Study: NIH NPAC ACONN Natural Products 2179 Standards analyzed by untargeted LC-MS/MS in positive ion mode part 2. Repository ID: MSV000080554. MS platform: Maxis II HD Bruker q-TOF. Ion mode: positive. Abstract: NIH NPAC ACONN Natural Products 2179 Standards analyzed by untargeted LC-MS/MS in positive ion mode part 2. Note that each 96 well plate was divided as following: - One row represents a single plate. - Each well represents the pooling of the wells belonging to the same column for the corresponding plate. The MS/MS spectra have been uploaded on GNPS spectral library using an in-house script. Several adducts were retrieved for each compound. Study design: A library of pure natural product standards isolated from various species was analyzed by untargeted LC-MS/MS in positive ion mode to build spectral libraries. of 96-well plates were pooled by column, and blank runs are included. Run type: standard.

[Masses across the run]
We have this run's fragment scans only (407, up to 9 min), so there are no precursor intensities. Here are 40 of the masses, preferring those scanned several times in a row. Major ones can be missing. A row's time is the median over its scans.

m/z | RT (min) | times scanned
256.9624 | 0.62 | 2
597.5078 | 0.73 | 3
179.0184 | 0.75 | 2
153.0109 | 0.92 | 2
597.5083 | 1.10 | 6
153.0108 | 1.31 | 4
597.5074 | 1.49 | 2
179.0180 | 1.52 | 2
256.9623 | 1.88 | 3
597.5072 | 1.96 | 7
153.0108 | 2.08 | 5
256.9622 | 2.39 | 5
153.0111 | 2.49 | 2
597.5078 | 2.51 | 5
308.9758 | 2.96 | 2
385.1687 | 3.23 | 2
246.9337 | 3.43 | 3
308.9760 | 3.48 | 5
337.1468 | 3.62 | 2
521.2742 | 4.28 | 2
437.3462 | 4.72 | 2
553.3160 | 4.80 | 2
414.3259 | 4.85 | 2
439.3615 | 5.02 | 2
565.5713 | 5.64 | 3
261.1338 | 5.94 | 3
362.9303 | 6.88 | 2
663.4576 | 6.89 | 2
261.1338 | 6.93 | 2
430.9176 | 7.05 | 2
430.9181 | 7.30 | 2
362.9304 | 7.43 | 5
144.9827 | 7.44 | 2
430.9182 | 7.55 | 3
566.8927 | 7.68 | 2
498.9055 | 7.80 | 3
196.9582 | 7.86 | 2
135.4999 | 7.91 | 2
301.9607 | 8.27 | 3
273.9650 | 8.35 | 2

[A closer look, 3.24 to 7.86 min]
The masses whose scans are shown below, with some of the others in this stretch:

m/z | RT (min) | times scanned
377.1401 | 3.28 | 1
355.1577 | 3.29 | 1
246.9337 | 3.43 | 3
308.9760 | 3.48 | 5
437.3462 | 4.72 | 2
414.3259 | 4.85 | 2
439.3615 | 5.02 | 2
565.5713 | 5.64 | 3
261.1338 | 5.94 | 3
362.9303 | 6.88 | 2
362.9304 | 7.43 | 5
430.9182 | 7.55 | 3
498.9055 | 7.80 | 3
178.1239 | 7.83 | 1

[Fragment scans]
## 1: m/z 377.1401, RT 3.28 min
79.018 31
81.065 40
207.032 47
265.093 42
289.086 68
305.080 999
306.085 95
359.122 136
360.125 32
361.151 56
Ion formula C21H22NaO5+; adduct and structure open. This ion alone may not settle the call. (p = 0.97)

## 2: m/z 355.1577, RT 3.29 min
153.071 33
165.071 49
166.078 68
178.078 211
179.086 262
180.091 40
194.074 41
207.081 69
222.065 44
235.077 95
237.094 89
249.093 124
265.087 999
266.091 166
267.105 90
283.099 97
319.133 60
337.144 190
Ion formula C21H23O5+; adduct and structure open. (p = 1.00)

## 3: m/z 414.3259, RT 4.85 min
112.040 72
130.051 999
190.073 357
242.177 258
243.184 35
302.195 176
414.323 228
C23H44NO5+; most likely C23H43NO5 as [M+H]+. No structure assigned. (p = 0.94)

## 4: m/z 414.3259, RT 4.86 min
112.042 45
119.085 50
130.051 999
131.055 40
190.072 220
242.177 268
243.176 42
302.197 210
C23H44NO5+; most likely C23H43NO5 as [M+H]+. No structure assigned. (p = 0.93)

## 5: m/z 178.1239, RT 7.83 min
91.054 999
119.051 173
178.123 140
Ion formula C11H16NO+; adduct and structure open. (p = 0.99).
Structure candidates for C11H16NO [M]+, most likely first:
- 21% (2-formylphenyl)methyl-trimethylazanium, C[N+](C)(C)Cc1ccccc1C=O
- 21% (4-formylphenyl)methyl-trimethylazanium, C[N+](C)(C)Cc1ccc(C=O)cc1
- 5% trimethyl-(2-oxo-1-phenylethyl)azanium, C[N+](C)(C)C(C=O)c1ccccc1
- 5% trimethyl(phenacyl)azanium, C[N+](C)(C)CC(=O)c1ccccc1
- 48% none of these

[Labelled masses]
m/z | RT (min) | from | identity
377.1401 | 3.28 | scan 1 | probably C21H22NaO5+
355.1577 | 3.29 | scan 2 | C21H23O5+
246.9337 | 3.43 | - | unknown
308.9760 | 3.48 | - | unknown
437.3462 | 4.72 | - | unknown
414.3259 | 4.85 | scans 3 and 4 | probably C23H43NO5 [M+H]+
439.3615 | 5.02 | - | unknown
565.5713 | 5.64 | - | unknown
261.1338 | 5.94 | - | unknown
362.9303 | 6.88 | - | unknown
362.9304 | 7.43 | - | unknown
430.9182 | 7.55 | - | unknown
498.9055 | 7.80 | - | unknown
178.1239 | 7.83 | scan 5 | C11H16NO+